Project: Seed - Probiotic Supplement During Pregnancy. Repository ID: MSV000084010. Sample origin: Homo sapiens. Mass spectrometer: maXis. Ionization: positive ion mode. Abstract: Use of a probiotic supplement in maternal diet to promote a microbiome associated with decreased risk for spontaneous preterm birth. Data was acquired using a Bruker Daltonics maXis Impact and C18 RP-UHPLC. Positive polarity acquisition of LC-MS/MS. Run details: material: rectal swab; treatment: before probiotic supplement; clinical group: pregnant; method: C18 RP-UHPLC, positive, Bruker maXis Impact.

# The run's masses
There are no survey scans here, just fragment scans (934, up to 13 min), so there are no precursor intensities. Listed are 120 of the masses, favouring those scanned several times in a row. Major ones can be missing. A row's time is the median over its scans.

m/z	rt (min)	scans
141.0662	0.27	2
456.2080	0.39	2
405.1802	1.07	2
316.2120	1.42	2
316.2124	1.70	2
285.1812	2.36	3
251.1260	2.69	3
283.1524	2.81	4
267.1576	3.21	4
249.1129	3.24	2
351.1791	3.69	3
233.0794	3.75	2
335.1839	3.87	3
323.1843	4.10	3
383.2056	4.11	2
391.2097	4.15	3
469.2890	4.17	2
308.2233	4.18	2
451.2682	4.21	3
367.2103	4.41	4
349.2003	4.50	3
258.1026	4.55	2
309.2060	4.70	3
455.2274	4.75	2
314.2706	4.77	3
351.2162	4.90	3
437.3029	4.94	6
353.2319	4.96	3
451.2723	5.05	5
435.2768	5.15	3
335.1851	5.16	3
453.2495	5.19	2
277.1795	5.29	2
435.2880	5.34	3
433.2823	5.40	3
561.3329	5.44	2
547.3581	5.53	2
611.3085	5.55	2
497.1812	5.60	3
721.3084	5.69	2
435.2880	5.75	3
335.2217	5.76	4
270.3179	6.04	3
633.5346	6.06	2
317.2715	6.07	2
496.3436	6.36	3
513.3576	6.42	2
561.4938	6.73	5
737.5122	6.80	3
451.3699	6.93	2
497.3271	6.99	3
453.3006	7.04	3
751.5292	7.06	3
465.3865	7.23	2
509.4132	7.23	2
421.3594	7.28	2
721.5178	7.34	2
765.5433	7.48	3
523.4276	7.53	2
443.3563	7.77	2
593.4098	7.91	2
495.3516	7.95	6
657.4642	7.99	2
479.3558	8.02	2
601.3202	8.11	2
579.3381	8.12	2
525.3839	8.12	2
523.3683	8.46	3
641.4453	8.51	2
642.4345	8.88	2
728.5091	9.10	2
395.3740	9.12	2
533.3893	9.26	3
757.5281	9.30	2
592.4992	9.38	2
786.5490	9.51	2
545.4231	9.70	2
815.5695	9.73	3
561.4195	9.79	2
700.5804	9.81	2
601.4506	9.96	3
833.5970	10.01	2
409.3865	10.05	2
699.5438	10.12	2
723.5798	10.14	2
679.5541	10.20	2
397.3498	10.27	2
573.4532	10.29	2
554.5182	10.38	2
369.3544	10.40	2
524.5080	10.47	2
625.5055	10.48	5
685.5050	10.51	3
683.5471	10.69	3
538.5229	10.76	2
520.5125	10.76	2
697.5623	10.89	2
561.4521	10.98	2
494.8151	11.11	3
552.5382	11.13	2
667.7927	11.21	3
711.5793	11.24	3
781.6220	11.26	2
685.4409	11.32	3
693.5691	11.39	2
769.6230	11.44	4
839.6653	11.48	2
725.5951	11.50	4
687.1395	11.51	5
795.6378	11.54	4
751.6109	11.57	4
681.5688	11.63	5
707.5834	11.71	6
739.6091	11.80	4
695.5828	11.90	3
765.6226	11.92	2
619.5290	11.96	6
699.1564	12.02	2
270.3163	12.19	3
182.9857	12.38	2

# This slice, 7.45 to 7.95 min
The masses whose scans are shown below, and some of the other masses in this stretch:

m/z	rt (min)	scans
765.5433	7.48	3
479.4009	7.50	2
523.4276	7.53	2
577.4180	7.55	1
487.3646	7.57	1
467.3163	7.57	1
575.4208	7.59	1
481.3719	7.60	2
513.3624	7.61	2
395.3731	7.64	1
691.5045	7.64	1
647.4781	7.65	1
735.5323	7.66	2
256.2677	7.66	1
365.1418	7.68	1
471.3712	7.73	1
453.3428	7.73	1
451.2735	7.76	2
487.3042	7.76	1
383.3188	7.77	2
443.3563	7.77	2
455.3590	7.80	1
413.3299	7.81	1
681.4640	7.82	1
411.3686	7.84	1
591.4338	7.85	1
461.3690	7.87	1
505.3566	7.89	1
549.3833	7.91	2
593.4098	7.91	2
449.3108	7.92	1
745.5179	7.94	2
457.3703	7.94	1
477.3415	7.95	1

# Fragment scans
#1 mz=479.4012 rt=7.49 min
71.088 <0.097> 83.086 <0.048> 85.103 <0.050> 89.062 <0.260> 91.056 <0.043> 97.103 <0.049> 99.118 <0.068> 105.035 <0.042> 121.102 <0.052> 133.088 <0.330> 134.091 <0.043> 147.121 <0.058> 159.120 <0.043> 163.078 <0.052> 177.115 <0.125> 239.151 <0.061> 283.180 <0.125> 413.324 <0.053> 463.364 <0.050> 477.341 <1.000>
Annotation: Ion formula probably C26H55O7+.

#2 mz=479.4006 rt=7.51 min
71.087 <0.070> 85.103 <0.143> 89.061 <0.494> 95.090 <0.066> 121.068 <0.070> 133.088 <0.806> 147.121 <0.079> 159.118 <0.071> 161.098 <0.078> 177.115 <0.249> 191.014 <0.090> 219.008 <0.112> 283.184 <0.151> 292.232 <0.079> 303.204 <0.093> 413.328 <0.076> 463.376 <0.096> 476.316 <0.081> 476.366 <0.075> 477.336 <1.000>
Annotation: Ion formula probably C26H55O7+.
Peak assignments:
  71.087: C5H11+
  85.103: C6H13+
  159.118: C12H15+
  161.098: C11H13O+
  413.328: C24H45O5+
Structure candidates for C26H54O7 [M+H]+, most likely first:
  3,6,9,12,15,18-Hexaoxadotriacontan-1-ol, CCCCCCCCCCCCCCOCCOCCOCCOCCOCCOCCO, p=0.48
  other, p=0.52

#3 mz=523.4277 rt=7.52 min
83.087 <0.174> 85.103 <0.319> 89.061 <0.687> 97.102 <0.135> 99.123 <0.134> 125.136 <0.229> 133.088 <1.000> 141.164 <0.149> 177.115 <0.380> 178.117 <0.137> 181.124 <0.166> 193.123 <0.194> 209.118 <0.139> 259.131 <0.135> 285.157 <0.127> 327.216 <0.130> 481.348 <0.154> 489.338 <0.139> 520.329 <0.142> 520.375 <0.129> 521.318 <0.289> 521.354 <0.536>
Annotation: Ion C28H59O8+, likely [M+H]+ of C28H58O8; structure open. This scan alone may not settle the call.
Peak assignments:
  83.087: C6H11+
  85.103: C6H13+
  97.102: C7H13+
  141.164: C10H21+
  181.124: C11H17O2+
  193.123: C12H17O2+
  209.118: C12H17O3+
  285.157: C11H25O8+
Structure candidates for C28H58O8 [M+H]+, most likely first:
  CCCCCCCCCCCCCCOCCOCCOCCOCCOCCOCCOCCO, p=0.36
  other, p=0.64

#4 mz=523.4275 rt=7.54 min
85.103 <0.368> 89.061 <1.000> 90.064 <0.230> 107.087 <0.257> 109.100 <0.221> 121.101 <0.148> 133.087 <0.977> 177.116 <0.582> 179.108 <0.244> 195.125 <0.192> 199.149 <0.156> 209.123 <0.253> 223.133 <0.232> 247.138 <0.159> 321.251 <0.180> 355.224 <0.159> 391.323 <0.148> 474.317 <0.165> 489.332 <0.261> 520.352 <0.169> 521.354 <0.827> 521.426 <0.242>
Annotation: Ion C28H59O8+, likely [M+H]+ of C28H58O8; structure open. This scan alone may not settle the call.
Peak assignments:
  85.103: C6H13+
  107.087: C8H11+
  121.101: C9H13+
  179.108: C11H15O2+
  195.125: C8H19O5+
  199.149: C15H19+
  223.133: C13H19O3+
  391.323: C25H43O3+
Structure candidates for C28H58O8 [M+H]+, most likely first:
  CCCCCCCCCCCCCCOCCOCCOCCOCCOCCOCCOCCO, p=0.36
  other, p=0.64

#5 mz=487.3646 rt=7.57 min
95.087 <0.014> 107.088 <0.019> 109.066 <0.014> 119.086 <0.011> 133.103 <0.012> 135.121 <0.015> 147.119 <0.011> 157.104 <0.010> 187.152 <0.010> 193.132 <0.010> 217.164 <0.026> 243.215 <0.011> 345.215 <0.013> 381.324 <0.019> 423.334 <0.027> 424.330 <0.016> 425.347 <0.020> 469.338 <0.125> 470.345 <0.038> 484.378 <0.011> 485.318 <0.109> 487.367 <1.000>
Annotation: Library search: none. Formula: undetermined. By mass alone: 133.103 C10H13+, 95.087 C7H11+.

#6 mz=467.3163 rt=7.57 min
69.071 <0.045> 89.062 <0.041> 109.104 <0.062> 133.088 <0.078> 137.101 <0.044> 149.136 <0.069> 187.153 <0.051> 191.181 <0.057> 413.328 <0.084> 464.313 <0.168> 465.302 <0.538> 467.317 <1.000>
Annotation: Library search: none. Formula: undetermined. By mass alone: 89.062 C4H9O2+, 69.071 C5H9+.

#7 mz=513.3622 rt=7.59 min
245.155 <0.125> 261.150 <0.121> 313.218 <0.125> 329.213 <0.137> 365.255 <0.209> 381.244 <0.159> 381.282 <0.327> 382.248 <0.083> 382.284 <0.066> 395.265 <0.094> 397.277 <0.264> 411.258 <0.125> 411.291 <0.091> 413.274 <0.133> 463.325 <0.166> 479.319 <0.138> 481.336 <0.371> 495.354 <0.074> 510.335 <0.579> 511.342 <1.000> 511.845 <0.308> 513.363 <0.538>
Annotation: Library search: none. Tentative formulas, best first: C32H49O5+, score 0.86. If C32H49O5+: peaks explained: 495.354 C32H47O4+, 481.336 C31H45O4+, 479.319 C31H43O4+, 463.325 C31H43O3+, 413.274 C26H37O4+, 411.291 C27H39O3+, 411.258 C26H35O4+, 397.277 C26H37O3+, 395.265 C26H35O3+, 381.282 C26H37O2+, 381.244 C25H33O3+, 329.213 C21H29O3+, 313.218 C21H29O2+, 261.150 C16H21O3+, 245.155 C16H21O2+. Mass differences fit CH4O to 481.336.

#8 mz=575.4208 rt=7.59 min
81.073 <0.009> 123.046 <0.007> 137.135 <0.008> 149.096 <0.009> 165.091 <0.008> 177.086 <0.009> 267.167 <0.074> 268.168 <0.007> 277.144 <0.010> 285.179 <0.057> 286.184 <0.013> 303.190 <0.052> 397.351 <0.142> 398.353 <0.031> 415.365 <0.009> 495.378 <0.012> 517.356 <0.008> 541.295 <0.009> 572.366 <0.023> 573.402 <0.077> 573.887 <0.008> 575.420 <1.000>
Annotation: Ion formula probably C29H60NaO9+. Another ion of the same compound would help confirm this.

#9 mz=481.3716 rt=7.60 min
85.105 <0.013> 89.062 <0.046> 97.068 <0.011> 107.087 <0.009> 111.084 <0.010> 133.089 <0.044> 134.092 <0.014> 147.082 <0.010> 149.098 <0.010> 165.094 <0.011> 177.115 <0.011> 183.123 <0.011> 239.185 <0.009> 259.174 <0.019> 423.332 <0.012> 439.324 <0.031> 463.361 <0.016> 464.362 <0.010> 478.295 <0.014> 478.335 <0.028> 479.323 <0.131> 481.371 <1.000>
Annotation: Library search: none. Formula: undetermined. Mass differences fit H2O to 463.361, C3H6 to 439.324. By mass alone: 107.087 C8H11+, 89.062 C4H9O2+. Commonly read as 89.062 (polyethylene glycol unit), though other structures fit.

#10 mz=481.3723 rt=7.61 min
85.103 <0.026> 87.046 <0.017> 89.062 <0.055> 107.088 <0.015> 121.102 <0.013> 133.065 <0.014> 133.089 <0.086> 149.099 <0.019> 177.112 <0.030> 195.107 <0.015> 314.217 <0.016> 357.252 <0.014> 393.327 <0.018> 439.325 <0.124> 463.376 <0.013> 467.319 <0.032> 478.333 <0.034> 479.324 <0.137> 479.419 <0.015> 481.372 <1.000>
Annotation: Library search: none. Formula: undetermined. Mass differences fit C3H6 to 439.325. By mass alone: 121.102 C9H13+, 89.062 C4H9O2+, 87.046 C4H7O2+, 85.103 C6H13+. Commonly read as 89.062 (polyethylene glycol unit), though other structures fit.

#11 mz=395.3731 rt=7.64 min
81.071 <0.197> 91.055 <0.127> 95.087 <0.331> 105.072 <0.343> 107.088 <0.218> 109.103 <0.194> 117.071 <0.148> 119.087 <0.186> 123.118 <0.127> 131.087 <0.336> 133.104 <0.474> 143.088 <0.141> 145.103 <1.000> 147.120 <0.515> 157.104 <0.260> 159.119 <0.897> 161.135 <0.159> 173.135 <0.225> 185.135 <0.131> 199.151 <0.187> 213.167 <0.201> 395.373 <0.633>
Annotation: Ion C29H47+, likely [M+H-2H2O]+ of C29H50O2; structure open. Likely class: Steroids and steroid derivatives.
Peak assignments:
  81.071: C6H9+
  91.055: C7H7+
  95.087: C7H11+
  105.072: C8H9+
  107.088: C8H11+
  109.103: C8H13+
  117.071: C9H9+
  119.087: C9H11+
  123.118: C9H15+
  131.087: C10H11+
  133.104: C10H13+
  143.088: C11H11+
  145.103: C11H13+
  147.120: C11H15+
  157.104: C12H13+
  159.119: C12H15+
  161.135: C12H17+
  173.135: C13H17+
  185.135: C14H17+
  199.151: C15H19+ loss of C14H28
  213.167: C16H21+ loss of C13H26
  395.373: precursor

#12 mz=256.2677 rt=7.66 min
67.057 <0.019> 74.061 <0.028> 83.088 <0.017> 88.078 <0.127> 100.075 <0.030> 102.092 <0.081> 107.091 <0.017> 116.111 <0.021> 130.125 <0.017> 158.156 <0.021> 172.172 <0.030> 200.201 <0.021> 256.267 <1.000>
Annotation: Ion C16H34NO+, likely [M+H]+ of C16H33NO; structure open. This scan alone may not settle the call.
Peak assignments:
  74.061: C3H8NO+ loss of C13H26
  88.078: C4H10NO+ loss of C12H24
  100.075: C5H10NO+ loss of C11H24
  102.092: C5H12NO+ loss of C11H22
  130.125: C7H16NO+ loss of C9H18
  158.156: C9H20NO+ loss of C7H14
  172.172: C10H22NO+ loss of C6H12
  200.201: C12H26NO+ loss of C4H8
  256.267: precursor
Structure candidates for C16H33NO [M+H]+, most likely first:
  N-tetradecylacetamide, CCCCCCCCCCCCCCNC(C)=O, p=0.30
  Palmitamide, CCCCCCCCCCCCCCCC(N)=O, p=0.10
  N-(12-methyltridecyl)acetamide, CC(=O)NCCCCCCCCCCCC(C)C, p=0.08
  N-methylpentadecanamide, CCCCCCCCCCCCCCC(=O)NC, p=0.03
  other, p=0.49

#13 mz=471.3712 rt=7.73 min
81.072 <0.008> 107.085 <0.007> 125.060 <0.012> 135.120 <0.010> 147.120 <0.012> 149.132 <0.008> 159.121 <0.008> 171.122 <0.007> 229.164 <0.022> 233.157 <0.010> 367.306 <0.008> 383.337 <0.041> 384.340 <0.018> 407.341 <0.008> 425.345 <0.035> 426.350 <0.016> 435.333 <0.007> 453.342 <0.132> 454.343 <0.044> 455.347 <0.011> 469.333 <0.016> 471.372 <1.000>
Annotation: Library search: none. Formula: undetermined. By mass alone: 135.120 C10H15+, 81.072 C6H9+.

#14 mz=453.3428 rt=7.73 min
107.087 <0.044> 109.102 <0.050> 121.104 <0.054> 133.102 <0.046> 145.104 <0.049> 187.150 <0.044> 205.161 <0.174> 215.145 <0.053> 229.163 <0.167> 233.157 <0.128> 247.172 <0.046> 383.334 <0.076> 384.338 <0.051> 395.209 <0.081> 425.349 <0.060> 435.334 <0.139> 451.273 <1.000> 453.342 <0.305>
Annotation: Ion formula probably C30H45O3+. This scan alone may not settle the call.

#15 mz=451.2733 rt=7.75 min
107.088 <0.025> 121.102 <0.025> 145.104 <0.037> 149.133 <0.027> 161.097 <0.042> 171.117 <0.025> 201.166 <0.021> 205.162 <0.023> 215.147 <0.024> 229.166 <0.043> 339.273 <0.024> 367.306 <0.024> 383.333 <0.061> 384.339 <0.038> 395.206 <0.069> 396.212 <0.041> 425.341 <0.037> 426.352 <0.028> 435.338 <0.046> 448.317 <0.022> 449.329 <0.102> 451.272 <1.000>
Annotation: Ion formula probably C25H39O7+. This scan alone may not settle the call.

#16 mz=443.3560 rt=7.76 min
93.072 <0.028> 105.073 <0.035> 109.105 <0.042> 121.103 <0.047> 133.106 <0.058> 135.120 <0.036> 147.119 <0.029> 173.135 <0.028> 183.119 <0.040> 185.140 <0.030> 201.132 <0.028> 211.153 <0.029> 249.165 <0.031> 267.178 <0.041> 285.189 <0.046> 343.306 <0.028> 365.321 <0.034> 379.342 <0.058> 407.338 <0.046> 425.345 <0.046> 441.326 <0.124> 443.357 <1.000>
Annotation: Ion formula probably C29H47O3+.
Peak assignments:
  93.072: C7H9+
  121.103: C9H13+
  147.119: C11H15+
  173.135: C13H17+
  183.119: C14H15+
  285.189: C19H25O2+ loss of C10H22O
  343.306: C24H39O+ loss of C5H8O2
  365.321: C27H41+ loss of C2H6O3
  379.342: C28H43+ loss of CH2O2 + H2O
  407.338: C29H43O+ loss of 2 H2O
  425.345: C29H45O2+ loss of H2O
  443.357: precursor

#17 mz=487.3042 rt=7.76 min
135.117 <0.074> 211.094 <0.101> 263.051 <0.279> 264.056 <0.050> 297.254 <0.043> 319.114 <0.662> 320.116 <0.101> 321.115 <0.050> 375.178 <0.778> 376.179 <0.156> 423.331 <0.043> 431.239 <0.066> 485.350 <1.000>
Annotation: Ion formula probably C29H44O4P+.

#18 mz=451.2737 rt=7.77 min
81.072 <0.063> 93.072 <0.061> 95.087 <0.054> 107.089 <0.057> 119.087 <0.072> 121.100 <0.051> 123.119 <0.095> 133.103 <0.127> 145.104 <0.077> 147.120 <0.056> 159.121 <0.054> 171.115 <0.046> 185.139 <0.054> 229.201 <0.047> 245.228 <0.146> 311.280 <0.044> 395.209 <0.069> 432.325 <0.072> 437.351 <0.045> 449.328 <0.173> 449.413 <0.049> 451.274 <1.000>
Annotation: Ion formula probably C25H39O7+. This scan alone may not settle the call.

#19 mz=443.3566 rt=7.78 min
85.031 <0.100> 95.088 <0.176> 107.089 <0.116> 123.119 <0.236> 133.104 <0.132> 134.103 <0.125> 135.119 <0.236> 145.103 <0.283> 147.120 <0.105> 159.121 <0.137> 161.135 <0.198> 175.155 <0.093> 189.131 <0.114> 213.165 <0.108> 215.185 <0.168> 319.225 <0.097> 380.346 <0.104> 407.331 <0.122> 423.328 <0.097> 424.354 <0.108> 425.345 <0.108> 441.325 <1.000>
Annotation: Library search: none. Formula: undetermined. Mass differences fit H2O to 425.345. By mass alone: 145.103 C11H13+, 135.119 C10H15+, 123.119 C9H15+, 85.031 C4H5O2+.

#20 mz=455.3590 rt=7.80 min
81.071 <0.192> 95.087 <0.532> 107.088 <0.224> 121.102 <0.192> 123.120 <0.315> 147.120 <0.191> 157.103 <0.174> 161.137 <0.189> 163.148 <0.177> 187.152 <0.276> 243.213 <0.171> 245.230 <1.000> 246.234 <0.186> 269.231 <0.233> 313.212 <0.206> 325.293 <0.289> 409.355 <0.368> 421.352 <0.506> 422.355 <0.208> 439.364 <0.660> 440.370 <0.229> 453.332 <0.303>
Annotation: Ion formula probably C30H47O3+. This scan alone may not settle the call.

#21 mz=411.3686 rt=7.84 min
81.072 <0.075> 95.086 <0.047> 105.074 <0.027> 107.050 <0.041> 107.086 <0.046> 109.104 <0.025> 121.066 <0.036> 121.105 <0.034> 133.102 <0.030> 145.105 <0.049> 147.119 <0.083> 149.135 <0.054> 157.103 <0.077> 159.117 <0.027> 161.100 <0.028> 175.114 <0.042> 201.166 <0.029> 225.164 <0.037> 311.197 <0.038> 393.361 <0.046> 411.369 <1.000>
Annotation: Ion formula probably C29H47O+. This scan alone may not settle the call.
Peak assignments:
  95.086: C7H11+
  107.050: C7H7O+
  107.086: C8H11+
  121.066: C8H9O+
  133.102: C10H13+
  147.119: C11H15+
  149.135: C11H17+
  157.103: C12H13+
  159.117: C12H15+
  175.114: C12H15O+
  201.166: C15H21+
  225.164: C17H21+ loss of C12H26O
  411.369: precursor

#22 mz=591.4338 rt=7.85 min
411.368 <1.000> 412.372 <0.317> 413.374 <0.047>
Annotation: Ion formula probably C35H59O7+. This scan alone may not settle the call.
Peak assignments:
  411.368: C29H47O+ loss of C6H12O6
Structure candidates for C35H58O7 [M+H]+, most likely first:
  CCC(CCC(C)C1CCC2C3C(=O)C=C4CC(OC5OC(CO)C(O)C(O)C5O)CCC4(C)C3CCC12C)C(C)C, p=0.28
  other, p=0.72

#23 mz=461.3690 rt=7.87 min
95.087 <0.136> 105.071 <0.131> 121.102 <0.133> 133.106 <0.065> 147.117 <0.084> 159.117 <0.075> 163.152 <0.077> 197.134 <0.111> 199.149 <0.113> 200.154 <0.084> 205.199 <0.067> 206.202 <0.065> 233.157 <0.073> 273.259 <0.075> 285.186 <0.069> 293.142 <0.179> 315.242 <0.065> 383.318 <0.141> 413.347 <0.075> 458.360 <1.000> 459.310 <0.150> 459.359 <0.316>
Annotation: Ion formula probably C29H49O4+. This scan alone may not settle the call.

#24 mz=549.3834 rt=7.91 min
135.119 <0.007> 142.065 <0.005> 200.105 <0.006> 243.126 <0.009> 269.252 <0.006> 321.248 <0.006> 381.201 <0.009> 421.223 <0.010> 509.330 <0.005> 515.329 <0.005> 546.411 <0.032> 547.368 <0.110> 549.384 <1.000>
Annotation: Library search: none. Tentative formulas, best first: C32H53O7+, score 0.18. By mass alone: 135.119 C10H15+.

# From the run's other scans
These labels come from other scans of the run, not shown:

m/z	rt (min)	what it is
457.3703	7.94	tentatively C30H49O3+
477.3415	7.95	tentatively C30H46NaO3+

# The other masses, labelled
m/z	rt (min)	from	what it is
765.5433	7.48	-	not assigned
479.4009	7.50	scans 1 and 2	tentatively C26H55O7+
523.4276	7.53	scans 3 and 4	probably C28H58O8 [M+H]+
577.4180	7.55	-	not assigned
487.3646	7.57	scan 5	not assigned
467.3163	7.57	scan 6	not assigned
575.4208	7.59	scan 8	tentatively C29H60NaO9+
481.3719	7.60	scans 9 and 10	not assigned
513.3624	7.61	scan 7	not assigned
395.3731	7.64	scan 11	probably C29H50O2 [M+H-2H2O]+
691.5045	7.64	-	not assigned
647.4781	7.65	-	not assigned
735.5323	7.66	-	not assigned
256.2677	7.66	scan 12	probably C16H33NO [M+H]+
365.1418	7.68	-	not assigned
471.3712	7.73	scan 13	not assigned
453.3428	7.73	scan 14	tentatively C30H45O3+
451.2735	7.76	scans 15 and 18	tentatively C25H39O7+
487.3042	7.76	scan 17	tentatively C29H44O4P+
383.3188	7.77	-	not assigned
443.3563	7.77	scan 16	tentatively C29H47O3+
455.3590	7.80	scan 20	tentatively C30H47O3+
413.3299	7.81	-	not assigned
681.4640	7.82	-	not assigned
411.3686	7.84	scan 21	tentatively C29H47O+
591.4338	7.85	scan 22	tentatively C35H59O7+
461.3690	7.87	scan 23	tentatively C29H49O4+
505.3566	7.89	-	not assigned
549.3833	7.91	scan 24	not assigned
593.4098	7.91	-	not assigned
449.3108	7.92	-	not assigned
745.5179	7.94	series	likely a PEG-type polymer or detergent, in a series 44.026 Da apart in neutral mass